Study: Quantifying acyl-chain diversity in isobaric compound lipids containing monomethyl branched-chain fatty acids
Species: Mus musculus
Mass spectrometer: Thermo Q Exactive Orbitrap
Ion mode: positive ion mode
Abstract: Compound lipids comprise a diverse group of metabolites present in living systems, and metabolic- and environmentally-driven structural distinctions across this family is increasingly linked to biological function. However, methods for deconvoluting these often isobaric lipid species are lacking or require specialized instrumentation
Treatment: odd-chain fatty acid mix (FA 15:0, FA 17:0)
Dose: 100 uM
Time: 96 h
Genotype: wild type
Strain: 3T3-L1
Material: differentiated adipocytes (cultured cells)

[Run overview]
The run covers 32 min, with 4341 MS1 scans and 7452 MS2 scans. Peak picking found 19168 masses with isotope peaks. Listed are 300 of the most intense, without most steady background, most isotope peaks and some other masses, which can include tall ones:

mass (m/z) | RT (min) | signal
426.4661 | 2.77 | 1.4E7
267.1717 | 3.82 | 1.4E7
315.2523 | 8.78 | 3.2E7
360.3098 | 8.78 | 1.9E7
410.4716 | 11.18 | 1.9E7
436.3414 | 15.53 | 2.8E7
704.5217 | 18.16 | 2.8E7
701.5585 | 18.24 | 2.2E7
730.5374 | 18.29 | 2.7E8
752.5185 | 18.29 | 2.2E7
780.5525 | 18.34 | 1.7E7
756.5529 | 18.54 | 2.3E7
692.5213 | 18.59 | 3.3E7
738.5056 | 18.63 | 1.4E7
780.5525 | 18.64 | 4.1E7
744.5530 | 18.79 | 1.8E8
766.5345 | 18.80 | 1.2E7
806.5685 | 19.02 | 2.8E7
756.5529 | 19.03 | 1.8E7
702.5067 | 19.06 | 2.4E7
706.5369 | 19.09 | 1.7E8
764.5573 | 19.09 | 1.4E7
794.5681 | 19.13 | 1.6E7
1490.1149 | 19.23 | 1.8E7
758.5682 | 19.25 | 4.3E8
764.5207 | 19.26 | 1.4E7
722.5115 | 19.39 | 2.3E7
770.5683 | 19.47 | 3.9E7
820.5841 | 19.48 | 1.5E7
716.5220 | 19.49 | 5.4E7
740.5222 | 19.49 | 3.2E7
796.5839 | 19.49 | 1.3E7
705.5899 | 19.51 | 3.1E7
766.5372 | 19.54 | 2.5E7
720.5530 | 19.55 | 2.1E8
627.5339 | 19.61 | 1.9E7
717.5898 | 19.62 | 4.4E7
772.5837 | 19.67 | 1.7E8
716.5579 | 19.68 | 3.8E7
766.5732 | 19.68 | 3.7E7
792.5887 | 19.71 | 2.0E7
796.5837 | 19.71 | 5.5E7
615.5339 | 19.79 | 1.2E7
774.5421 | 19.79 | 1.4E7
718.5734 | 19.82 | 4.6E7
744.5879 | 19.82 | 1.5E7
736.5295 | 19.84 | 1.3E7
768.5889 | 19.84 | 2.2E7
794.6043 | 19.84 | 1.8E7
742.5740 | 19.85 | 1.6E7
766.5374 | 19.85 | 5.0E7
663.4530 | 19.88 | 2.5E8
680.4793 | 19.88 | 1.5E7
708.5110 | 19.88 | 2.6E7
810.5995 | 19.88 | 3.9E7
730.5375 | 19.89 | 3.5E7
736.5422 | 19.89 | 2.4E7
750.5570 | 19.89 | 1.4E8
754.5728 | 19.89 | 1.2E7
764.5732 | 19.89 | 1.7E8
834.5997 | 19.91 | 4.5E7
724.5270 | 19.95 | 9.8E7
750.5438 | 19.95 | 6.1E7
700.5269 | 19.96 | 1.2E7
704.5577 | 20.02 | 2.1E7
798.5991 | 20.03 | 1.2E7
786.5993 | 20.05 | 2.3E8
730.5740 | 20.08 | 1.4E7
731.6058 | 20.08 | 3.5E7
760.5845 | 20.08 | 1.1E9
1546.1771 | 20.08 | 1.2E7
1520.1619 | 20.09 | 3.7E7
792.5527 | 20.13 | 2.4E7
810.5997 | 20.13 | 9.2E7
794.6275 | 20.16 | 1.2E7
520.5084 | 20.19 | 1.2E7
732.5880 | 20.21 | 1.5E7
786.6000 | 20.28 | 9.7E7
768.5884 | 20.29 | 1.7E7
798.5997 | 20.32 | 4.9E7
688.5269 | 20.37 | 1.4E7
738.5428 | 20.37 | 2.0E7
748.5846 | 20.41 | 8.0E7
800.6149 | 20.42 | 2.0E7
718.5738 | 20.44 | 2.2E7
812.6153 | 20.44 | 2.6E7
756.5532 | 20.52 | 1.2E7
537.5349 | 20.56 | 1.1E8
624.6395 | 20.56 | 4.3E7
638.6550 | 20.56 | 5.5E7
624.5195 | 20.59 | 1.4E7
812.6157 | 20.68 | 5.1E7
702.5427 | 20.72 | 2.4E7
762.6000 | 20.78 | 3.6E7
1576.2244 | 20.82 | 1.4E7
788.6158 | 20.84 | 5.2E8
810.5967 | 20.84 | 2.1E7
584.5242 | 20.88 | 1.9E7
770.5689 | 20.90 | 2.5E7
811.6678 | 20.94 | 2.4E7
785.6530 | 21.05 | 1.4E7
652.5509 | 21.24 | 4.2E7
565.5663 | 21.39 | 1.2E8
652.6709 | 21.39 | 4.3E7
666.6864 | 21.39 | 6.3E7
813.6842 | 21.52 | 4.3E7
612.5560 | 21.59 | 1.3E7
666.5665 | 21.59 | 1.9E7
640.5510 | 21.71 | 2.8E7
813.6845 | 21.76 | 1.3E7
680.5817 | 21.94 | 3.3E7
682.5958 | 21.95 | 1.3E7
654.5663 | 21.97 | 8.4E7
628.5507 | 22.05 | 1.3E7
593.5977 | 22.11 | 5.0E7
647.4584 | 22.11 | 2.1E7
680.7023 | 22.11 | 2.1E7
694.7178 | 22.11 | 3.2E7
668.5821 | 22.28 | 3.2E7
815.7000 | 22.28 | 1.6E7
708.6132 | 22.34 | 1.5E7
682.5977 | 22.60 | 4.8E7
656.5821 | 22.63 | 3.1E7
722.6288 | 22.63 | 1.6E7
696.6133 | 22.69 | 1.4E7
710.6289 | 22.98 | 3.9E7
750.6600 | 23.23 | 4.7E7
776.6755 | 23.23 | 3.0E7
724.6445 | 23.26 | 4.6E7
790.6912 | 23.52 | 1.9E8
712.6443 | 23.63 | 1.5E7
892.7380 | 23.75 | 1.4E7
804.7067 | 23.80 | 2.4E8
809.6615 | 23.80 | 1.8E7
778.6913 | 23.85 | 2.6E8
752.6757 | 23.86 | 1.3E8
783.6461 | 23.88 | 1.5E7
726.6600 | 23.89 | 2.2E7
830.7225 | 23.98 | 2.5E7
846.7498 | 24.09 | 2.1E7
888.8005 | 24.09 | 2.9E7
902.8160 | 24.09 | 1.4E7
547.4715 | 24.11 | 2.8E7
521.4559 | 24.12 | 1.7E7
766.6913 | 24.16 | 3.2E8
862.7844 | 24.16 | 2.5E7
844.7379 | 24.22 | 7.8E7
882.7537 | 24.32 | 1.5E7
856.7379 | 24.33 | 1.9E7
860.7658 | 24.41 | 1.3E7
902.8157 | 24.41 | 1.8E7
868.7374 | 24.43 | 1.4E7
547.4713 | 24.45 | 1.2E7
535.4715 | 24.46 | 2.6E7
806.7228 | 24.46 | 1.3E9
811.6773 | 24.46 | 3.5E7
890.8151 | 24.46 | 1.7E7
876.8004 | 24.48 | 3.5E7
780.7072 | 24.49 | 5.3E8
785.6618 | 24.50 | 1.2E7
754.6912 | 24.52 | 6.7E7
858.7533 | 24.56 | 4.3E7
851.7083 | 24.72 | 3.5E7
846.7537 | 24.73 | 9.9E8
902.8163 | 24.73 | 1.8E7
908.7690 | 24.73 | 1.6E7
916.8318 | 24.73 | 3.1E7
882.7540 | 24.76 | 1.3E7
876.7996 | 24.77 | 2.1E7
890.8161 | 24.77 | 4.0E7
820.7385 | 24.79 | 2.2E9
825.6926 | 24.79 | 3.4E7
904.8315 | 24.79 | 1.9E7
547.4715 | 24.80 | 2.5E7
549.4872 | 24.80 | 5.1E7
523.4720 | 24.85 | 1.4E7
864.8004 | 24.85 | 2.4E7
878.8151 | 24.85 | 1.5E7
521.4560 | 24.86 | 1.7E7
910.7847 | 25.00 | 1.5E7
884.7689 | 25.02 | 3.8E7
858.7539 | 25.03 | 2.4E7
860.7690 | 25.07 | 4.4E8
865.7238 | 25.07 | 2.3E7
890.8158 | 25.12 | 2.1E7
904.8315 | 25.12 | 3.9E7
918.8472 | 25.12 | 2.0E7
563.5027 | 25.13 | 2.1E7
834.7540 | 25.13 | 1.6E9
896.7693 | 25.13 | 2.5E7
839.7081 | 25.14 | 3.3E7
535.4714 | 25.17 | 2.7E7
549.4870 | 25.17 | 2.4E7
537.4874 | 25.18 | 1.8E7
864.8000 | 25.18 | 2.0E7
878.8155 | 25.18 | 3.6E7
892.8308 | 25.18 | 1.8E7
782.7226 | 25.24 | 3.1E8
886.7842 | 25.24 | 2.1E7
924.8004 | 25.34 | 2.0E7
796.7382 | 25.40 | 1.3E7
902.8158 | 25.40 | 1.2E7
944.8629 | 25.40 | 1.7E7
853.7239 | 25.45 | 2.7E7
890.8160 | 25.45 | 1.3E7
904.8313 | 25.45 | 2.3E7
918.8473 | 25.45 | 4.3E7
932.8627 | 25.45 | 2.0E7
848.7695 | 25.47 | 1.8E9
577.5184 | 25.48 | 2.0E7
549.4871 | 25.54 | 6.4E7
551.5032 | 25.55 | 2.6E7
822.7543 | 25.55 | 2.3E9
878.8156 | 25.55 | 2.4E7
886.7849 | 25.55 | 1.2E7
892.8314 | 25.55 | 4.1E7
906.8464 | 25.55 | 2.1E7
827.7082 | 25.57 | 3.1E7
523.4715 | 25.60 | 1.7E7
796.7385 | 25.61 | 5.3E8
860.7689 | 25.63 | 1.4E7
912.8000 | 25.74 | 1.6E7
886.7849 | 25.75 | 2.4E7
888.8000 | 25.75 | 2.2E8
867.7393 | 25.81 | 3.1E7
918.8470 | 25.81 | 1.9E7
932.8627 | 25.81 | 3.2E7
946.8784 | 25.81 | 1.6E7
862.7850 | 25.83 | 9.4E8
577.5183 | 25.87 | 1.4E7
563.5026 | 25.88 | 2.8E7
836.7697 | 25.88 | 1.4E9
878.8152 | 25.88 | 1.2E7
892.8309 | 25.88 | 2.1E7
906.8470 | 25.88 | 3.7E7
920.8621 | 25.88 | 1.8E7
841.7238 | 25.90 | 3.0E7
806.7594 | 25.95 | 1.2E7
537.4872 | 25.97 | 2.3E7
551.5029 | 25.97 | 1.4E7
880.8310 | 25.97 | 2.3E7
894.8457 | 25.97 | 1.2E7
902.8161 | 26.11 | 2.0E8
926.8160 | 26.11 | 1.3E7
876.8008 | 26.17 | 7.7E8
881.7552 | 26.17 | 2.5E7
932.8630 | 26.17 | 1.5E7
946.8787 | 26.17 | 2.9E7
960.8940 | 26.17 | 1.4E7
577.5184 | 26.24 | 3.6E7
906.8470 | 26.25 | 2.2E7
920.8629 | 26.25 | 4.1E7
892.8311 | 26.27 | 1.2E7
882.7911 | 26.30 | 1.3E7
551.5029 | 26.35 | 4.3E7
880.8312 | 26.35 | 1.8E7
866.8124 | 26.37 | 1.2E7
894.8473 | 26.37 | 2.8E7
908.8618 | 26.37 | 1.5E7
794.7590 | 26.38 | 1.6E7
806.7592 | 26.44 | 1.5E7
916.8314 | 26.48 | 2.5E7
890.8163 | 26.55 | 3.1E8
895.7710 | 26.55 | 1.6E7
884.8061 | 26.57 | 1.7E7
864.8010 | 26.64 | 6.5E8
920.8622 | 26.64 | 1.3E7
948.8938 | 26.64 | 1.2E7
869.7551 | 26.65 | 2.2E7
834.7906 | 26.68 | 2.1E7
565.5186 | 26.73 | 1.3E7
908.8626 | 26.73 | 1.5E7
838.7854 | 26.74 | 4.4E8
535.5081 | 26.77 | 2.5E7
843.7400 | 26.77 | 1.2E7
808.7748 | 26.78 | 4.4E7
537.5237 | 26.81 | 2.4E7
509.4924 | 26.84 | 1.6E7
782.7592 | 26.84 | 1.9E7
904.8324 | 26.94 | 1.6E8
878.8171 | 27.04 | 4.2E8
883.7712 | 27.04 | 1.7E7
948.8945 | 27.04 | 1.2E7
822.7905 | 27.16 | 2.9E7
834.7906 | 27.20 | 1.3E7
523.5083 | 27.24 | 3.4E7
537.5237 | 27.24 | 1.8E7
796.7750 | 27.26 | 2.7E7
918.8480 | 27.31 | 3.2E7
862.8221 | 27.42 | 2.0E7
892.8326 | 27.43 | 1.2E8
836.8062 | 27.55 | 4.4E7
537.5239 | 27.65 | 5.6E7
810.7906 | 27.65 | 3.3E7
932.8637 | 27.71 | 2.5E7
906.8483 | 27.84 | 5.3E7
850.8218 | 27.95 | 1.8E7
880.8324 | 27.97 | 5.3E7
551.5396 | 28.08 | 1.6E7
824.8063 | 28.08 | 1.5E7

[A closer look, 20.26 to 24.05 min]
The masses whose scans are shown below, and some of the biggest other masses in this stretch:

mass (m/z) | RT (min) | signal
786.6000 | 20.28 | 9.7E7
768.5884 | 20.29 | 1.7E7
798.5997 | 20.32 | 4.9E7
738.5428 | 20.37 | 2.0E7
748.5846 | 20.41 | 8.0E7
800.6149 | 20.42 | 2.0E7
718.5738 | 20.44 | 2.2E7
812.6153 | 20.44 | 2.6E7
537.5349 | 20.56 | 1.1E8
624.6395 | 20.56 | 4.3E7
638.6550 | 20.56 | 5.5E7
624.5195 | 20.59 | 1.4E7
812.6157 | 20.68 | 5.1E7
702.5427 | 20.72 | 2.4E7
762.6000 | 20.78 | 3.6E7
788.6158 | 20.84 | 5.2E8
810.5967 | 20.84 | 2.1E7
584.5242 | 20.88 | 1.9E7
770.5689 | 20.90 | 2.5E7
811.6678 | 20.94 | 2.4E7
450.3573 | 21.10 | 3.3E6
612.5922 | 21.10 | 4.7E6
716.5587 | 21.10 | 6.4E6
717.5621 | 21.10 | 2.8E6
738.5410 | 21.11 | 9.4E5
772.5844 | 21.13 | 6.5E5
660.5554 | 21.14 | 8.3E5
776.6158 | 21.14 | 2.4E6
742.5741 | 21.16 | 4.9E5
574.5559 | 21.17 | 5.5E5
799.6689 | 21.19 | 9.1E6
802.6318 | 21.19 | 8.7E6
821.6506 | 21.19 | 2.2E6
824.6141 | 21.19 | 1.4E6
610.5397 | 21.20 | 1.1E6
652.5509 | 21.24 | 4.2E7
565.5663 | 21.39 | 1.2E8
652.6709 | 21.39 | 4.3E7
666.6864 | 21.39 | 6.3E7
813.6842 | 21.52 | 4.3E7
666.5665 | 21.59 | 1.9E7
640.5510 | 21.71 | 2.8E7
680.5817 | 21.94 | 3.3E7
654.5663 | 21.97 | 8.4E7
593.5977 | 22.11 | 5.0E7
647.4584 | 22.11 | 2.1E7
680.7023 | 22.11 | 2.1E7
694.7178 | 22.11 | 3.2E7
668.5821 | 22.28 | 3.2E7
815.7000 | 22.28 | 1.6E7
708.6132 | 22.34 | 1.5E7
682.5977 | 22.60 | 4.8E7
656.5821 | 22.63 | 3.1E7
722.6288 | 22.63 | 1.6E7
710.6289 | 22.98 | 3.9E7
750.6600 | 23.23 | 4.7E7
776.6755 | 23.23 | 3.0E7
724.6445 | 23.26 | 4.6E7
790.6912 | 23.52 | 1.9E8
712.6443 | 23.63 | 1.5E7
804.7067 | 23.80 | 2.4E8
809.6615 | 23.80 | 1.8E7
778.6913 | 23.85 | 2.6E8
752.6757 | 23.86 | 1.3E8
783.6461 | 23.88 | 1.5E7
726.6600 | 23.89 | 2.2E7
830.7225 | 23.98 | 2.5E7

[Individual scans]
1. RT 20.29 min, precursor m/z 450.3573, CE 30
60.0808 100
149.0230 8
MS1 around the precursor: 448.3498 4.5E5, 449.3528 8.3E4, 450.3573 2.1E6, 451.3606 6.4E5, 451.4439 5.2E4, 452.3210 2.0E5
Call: Composition C27H48NO4+; not identified further. This scan alone may not settle the call.
Peak formulas, by exact mass:
  60.0808 = C3H10N+
  149.0230 = C8H5O3+

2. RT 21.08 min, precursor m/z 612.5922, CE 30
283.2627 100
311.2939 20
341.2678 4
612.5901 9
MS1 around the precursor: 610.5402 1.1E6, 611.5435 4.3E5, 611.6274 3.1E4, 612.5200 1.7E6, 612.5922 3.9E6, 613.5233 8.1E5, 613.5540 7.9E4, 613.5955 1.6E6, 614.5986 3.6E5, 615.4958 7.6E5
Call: Ion formula probably C38H78NO4+.
Peak formulas, by exact mass:
  283.2627 = C18H35O2+
  311.2939 = C20H39O2+
  612.5901 = C38H78NO4+ precursor

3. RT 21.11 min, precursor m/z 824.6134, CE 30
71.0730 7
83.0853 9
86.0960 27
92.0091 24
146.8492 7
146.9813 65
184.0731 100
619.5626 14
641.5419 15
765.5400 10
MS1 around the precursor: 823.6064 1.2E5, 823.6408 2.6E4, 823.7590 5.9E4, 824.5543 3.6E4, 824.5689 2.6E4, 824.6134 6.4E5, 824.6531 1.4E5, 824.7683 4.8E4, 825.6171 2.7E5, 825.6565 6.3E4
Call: Ion formula probably C45H88NNaO8P+.
Peak formulas, by exact mass:
  83.0853 = C6H11+
  86.0960 = C5H12N+
  146.9813 = C2H5NaO4P+
  765.5400 = C42H79NaO8P+

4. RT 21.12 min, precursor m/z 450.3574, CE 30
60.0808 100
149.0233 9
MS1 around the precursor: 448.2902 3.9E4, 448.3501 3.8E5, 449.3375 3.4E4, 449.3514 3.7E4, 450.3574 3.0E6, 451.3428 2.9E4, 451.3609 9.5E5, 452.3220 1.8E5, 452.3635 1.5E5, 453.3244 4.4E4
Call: Composition C27H48NO4+; not identified further. This scan alone may not settle the call.
Peak formulas, by exact mass:
  60.0808 = C3H10N+
  149.0233 = C8H5O3+

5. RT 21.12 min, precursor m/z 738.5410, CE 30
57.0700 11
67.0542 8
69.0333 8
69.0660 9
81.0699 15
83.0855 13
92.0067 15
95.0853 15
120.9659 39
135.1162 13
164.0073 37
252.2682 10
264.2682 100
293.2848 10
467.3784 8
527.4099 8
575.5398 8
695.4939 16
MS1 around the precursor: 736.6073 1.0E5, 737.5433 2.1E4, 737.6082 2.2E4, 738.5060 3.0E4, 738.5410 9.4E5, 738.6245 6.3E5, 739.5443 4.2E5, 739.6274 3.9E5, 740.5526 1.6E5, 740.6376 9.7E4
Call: Ion formula probably C40H78NNaO7P+.
Peak formulas, by exact mass:
  57.0700 = C4H9+
  67.0542 = C5H7+
  69.0333 = C4H5O+
  81.0699 = C6H9+
  83.0855 = C6H11+
  95.0853 = C7H11+
  135.1162 = C10H15+
  164.0073 = C2H8NNaO4P+
  252.2682 = C17H34N+
  264.2682 = C18H34N+
  575.5398 = C38H71O3+

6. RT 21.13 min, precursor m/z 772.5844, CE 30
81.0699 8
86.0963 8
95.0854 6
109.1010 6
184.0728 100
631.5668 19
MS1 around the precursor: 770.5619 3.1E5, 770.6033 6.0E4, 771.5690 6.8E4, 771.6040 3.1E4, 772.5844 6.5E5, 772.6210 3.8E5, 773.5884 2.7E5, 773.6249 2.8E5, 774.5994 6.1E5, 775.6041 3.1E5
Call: Composition C43H83NO8P+; not identified further.
Peak formulas, by exact mass:
  81.0699 = C6H9+
  86.0963 = C5H12N+
  95.0854 = C7H11+
  109.1010 = C8H13+
  184.0728 = C5H15NO4P+

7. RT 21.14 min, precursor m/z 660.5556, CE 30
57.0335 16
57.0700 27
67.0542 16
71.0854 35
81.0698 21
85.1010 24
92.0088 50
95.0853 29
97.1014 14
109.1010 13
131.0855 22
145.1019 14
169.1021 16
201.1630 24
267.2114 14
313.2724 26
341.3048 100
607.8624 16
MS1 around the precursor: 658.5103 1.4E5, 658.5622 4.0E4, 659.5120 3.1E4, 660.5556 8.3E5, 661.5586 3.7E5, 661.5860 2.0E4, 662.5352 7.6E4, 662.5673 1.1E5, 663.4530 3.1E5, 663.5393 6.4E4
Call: Ion formula probably C41H74NO5+.
Peak formulas, by exact mass:
  57.0335 = C3H5O+
  57.0700 = C4H9+
  67.0542 = C5H7+
  71.0854 = C5H11+
  81.0698 = C6H9+
  85.1010 = C6H13+
  95.0853 = C7H11+
  97.1014 = C7H13+
  109.1010 = C8H13+
  131.0855 = C10H11+
  201.1630 = C15H21+
  313.2724 = C19H37O3+
  341.3048 = C21H41O3+

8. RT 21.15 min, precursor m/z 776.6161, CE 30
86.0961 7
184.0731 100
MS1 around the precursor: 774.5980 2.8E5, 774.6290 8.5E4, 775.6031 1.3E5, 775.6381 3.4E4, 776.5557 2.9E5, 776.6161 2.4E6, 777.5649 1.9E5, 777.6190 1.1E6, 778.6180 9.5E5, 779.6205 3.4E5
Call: Fragments are those of a phosphatidylcholine. Mass fits PC 35:0, C43H86NO8P, as [M+H]+.
Peak formulas, by exact mass:
  86.0961 = C5H12N+
  184.0731 = C5H15NO4P+

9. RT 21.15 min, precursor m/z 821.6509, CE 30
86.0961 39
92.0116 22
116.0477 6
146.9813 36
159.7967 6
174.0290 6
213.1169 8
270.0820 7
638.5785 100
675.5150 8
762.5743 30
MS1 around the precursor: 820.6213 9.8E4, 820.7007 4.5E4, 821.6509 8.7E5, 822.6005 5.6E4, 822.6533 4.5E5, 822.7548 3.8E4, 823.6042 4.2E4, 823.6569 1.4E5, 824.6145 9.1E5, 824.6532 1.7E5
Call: Ion C46H91N2NaO6P+, likely [M+Na]+ of C46H91N2O6P; structure open.
Peak formulas, by exact mass:
  86.0961 = C5H12N+
  116.0477 = C6H7NNa+
  146.9813 = C2H5NaO4P+
  174.0290 = C4H10NNaO3P+
  762.5743 = C43H82NNaO6P+

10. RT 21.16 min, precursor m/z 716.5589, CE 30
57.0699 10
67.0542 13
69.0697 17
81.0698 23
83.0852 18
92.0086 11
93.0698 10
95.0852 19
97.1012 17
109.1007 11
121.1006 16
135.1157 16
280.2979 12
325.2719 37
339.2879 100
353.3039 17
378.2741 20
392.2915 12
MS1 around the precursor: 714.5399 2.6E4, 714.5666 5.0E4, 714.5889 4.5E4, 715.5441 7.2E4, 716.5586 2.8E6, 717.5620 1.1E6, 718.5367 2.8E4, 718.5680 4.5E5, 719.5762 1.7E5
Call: Ion C40H79NO7P+, likely [M+H]+ of C40H78NO7P; structure open.
Peak formulas, by exact mass:
  57.0699 = C4H9+
  67.0542 = C5H7+
  69.0697 = C5H9+
  81.0698 = C6H9+
  83.0852 = C6H11+
  93.0698 = C7H9+
  95.0852 = C7H11+
  97.1012 = C7H13+
  109.1007 = C8H13+
  121.1006 = C9H13+
  135.1157 = C10H15+
  325.2719 = C20H37O3+
  339.2879 = C21H39O3+
  353.3039 = C22H41O3+
  392.2915 = C20H43NO4P+

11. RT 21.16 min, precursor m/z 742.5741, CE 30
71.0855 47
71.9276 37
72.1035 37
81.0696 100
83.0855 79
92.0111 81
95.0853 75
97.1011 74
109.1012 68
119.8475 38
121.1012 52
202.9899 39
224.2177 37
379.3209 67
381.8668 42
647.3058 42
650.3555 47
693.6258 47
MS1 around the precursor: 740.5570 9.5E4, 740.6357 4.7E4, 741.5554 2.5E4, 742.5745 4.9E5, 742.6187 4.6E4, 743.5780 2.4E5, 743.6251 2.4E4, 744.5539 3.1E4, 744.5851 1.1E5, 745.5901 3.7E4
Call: [M+H-H2O]+ of PE 37:1, C42H82NO8P.
Peak formulas, by exact mass:
  71.0855 = C5H11+
  81.0696 = C6H9+
  83.0855 = C6H11+
  95.0853 = C7H11+
  97.1011 = C7H13+
  109.1012 = C8H13+
  121.1012 = C9H13+
  379.3209 = C24H43O3+

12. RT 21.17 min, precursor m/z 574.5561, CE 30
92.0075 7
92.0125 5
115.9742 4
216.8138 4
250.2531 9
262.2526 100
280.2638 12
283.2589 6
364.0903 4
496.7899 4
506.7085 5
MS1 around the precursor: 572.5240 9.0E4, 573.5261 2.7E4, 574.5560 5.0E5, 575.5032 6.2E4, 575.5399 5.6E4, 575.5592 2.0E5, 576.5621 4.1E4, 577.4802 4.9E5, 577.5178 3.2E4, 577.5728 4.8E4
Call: Formula candidates: C38H72NO2+, score 0.91. Assuming C38H72NO2+: assigned ions: 280.2638 C18H34NO+, 262.2526 C18H32N+, 250.2531 C17H32N+.

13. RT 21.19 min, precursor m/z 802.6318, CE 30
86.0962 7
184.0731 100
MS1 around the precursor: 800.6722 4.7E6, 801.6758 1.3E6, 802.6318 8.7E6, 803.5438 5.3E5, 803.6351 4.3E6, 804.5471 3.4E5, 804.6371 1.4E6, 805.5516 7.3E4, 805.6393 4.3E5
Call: [M+H]+ of PC 37:1, C45H88NO8P.
Peak formulas, by exact mass:
  86.0962 = C5H12N+
  184.0731 = C5H15NO4P+

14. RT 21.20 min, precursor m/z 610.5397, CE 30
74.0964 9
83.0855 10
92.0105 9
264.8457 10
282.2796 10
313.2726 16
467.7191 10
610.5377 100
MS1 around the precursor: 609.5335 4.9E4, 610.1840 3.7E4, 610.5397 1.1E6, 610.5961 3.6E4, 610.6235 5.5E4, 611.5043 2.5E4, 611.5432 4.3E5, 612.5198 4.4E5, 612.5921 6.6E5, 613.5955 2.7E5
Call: Ion formula probably C37H72NO5+.
Peak formulas, by exact mass:
  83.0855 = C6H11+
  313.2726 = C19H37O3+
  610.5377 = C37H72NO5+ precursor

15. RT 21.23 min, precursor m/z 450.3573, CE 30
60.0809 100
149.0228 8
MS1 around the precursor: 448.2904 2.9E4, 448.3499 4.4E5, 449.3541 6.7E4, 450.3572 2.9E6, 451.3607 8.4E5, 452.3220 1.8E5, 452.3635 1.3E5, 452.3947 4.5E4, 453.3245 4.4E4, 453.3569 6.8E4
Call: Composition C27H48NO4+; not identified further.
Peak formulas, by exact mass:
  60.0809 = C3H10N+
  149.0228 = C8H5O3+

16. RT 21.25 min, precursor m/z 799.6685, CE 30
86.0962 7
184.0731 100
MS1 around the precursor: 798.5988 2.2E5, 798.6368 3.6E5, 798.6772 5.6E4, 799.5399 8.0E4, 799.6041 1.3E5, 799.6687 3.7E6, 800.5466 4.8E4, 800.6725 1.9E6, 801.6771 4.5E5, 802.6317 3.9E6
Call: Appears at about the same time as scan 9, and the two masses fit one molecule, C46H91N2O6P, as [M+Na]+ there and [M+H]+ here. Fragments are those of a sphingomyelin. Mass fits SM 41:2;O2, C46H91N2O6P, as [M+H]+.
Peak formulas, by exact mass:
  86.0962 = C5H12N+
  184.0731 = C5H15NO4P+

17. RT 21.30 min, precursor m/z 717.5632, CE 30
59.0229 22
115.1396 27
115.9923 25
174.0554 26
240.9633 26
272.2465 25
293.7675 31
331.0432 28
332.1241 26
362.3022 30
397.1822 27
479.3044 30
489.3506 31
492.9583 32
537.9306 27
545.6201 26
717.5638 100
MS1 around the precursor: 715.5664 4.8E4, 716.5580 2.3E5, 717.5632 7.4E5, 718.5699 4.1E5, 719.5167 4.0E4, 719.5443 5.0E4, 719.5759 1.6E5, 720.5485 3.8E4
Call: Composition C42H78NaO7+; not identified further. Another ion of the same compound would help confirm this. Much of the strong signal is not assigned to this ion.

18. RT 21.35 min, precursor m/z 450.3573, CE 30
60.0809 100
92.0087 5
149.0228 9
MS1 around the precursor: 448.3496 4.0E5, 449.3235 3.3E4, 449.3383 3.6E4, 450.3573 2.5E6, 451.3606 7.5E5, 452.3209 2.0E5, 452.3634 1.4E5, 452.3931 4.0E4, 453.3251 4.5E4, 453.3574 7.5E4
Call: Composition C27H48NO4+; not identified further.
Peak formulas, by exact mass:
  60.0809 = C3H10N+
  149.0228 = C8H5O3+

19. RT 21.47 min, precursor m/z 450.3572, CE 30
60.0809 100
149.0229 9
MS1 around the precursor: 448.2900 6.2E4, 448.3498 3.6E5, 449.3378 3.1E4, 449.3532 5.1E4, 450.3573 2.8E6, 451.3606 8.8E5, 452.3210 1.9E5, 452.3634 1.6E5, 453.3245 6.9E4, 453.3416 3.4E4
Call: Composition C27H48NO4+; not identified further. This scan alone may not settle the call.
Peak formulas, by exact mass:
  60.0809 = C3H10N+
  149.0229 = C8H5O3+

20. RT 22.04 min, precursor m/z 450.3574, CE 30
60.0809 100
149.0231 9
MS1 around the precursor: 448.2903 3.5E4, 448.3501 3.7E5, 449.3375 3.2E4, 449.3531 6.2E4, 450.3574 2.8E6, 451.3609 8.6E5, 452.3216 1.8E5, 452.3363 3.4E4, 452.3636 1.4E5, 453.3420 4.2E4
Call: Composition C27H48NO4+; not identified further.
Peak formulas, by exact mass:
  60.0809 = C3H10N+
  149.0231 = C8H5O3+

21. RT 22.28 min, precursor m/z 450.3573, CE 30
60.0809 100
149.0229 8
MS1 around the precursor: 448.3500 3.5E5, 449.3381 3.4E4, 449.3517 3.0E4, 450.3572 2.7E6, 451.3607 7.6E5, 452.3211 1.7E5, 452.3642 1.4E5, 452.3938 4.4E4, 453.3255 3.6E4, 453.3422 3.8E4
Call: Composition C27H48NO4+; not identified further.
Peak formulas, by exact mass:
  60.0809 = C3H10N+
  149.0229 = C8H5O3+

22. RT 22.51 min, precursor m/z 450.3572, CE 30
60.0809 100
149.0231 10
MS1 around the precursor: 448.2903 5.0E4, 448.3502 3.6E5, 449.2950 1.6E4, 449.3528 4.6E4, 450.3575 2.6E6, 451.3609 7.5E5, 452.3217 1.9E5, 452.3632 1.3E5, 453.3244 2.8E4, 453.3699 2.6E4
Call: Composition C27H48NO4+; not identified further. This scan alone may not settle the call.
Peak formulas, by exact mass:
  60.0809 = C3H10N+
  149.0231 = C8H5O3+

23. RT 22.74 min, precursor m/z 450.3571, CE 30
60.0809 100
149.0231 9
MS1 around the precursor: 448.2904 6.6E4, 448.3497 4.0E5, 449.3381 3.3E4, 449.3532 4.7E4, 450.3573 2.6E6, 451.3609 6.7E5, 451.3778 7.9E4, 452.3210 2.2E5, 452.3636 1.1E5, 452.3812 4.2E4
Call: Composition C27H48NO4+; not identified further. This scan alone may not settle the call.
Peak formulas, by exact mass:
  60.0809 = C3H10N+
  149.0231 = C8H5O3+

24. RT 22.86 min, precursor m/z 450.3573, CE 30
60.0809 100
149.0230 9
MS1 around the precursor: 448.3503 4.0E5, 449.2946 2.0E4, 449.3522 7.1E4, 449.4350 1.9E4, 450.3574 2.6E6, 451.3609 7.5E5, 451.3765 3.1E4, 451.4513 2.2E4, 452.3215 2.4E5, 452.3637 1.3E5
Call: Composition C27H48NO4+; not identified further. This scan alone may not settle the call.
Peak formulas, by exact mass:
  60.0809 = C3H10N+
  149.0230 = C8H5O3+

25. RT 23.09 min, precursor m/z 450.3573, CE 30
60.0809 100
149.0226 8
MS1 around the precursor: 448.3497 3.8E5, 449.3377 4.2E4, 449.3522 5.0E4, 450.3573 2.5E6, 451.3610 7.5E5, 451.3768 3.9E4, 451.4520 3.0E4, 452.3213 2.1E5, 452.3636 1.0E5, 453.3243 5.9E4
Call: Composition C27H48NO4+; not identified further. This scan alone may not settle the call.
Peak formulas, by exact mass:
  60.0809 = C3H10N+
  149.0226 = C8H5O3+

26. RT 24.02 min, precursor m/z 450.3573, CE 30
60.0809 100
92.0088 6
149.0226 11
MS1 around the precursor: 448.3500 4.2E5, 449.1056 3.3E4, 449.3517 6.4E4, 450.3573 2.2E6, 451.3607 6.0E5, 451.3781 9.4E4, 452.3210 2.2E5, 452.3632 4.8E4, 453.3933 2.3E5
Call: Composition C27H48NO4+; not identified further. This scan alone may not settle the call.
Peak formulas, by exact mass:
  60.0809 = C3H10N+
  149.0226 = C8H5O3+

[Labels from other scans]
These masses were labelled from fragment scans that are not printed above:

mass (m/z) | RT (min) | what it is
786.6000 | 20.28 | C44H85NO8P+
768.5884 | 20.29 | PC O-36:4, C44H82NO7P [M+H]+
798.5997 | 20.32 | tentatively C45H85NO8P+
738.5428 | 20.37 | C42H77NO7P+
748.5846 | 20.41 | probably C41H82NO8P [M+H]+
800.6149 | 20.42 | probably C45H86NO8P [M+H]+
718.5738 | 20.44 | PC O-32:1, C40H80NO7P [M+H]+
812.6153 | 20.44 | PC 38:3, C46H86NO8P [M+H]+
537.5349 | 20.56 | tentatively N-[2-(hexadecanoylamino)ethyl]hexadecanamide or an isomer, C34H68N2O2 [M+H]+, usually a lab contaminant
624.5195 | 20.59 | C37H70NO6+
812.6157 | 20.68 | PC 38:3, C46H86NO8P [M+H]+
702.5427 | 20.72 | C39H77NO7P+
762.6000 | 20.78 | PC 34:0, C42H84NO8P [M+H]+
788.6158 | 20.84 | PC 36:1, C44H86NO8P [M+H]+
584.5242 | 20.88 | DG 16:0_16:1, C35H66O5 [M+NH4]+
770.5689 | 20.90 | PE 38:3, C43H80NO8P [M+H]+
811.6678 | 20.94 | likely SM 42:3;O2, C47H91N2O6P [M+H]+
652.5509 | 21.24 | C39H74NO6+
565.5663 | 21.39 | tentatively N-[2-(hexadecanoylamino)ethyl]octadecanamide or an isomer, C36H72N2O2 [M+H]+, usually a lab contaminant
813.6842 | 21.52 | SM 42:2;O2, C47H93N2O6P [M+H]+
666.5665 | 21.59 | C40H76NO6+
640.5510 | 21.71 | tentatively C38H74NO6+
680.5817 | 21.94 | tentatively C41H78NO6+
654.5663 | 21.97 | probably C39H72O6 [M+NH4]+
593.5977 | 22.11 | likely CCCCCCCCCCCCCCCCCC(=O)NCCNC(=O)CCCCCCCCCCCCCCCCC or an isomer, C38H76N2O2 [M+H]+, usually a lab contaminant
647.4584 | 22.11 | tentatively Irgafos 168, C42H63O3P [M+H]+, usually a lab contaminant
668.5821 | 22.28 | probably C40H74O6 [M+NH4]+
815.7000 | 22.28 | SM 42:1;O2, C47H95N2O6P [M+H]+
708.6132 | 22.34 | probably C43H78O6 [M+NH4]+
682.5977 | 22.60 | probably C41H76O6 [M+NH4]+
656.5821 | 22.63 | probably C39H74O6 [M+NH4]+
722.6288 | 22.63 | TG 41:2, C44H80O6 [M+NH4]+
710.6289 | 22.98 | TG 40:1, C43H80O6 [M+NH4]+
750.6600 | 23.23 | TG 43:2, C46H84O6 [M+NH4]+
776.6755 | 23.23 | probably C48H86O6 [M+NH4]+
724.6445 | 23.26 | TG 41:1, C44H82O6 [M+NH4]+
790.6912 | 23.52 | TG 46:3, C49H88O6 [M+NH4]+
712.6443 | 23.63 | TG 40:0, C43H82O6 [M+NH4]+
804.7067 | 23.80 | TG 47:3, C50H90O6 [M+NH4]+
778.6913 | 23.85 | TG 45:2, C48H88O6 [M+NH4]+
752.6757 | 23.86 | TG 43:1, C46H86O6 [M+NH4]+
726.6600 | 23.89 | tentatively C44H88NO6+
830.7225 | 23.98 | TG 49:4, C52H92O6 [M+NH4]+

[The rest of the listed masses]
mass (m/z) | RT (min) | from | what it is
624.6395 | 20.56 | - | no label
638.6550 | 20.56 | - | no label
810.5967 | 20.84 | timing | probably [M+Na]+ of the molecule that gives 788.6158 (PC 36:1)
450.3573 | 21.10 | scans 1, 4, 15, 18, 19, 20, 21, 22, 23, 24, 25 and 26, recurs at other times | probably C27H48NO4+ (perhaps background, or a peak's tail)
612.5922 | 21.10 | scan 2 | tentatively C38H78NO4+
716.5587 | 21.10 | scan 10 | probably C40H78NO7P [M+H]+
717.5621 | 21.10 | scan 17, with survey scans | probably an isotope peak of 716.5587, and not the ion that its scan alone suggests
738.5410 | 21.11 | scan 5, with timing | probably [M+Na]+ of the molecule that gives 716.5587 (C40H78NO7P)
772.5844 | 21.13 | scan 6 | C43H83NO8P+
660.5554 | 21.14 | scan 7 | tentatively C41H74NO5+
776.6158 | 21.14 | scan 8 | PC 35:0, C43H86NO8P [M+H]+
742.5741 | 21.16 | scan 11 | PE 37:1, C42H82NO8P [M+H-H2O]+
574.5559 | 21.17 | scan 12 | no label
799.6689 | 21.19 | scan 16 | SM 41:2;O2, C46H91N2O6P [M+H]+
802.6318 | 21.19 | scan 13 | PC 37:1, C45H88NO8P [M+H]+
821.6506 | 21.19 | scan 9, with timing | probably [M+Na]+ of the molecule that gives 799.6689 (SM 41:2;O2)
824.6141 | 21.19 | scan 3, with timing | probably [M+Na]+ of the molecule that gives 802.6318 (PC 37:1)
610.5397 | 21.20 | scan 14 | tentatively C37H72NO5+
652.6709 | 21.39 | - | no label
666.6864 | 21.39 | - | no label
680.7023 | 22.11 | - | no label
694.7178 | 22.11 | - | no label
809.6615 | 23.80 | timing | probably [M+Na]+ of the molecule that gives 804.7067 (TG 47:3)
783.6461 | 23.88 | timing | probably [M+Na]+ of the molecule that gives 778.6913 (TG 45:2)

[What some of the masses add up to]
- At 20.84 min, 2 masses probably come from one molecule, PC 36:1 (C44H86NO8P): 788.6158 [M+H]+ and 810.5967 [M+Na]+.
- At 21.10 min, 2 masses probably come from one molecule, C40H78NO7P: 716.5587 [M+H]+ and 738.5410 [M+Na]+.
- At 21.19 min, 2 masses probably come from one molecule, SM 41:2;O2 (C46H91N2O6P): 799.6689 [M+H]+ and 821.6506 [M+Na]+.
- At 21.19 min, 2 masses probably come from one molecule, PC 37:1 (C45H88NO8P): 802.6318 [M+H]+ and 824.6141 [M+Na]+.
- At 23.80 min, 2 masses probably come from one molecule, TG 47:3 (C50H90O6): 804.7067 [M+NH4]+ and 809.6615 [M+Na]+.
- At 23.85 min, 2 masses probably come from one molecule, TG 45:2 (C48H88O6): 778.6913 [M+NH4]+ and 783.6461 [M+Na]+.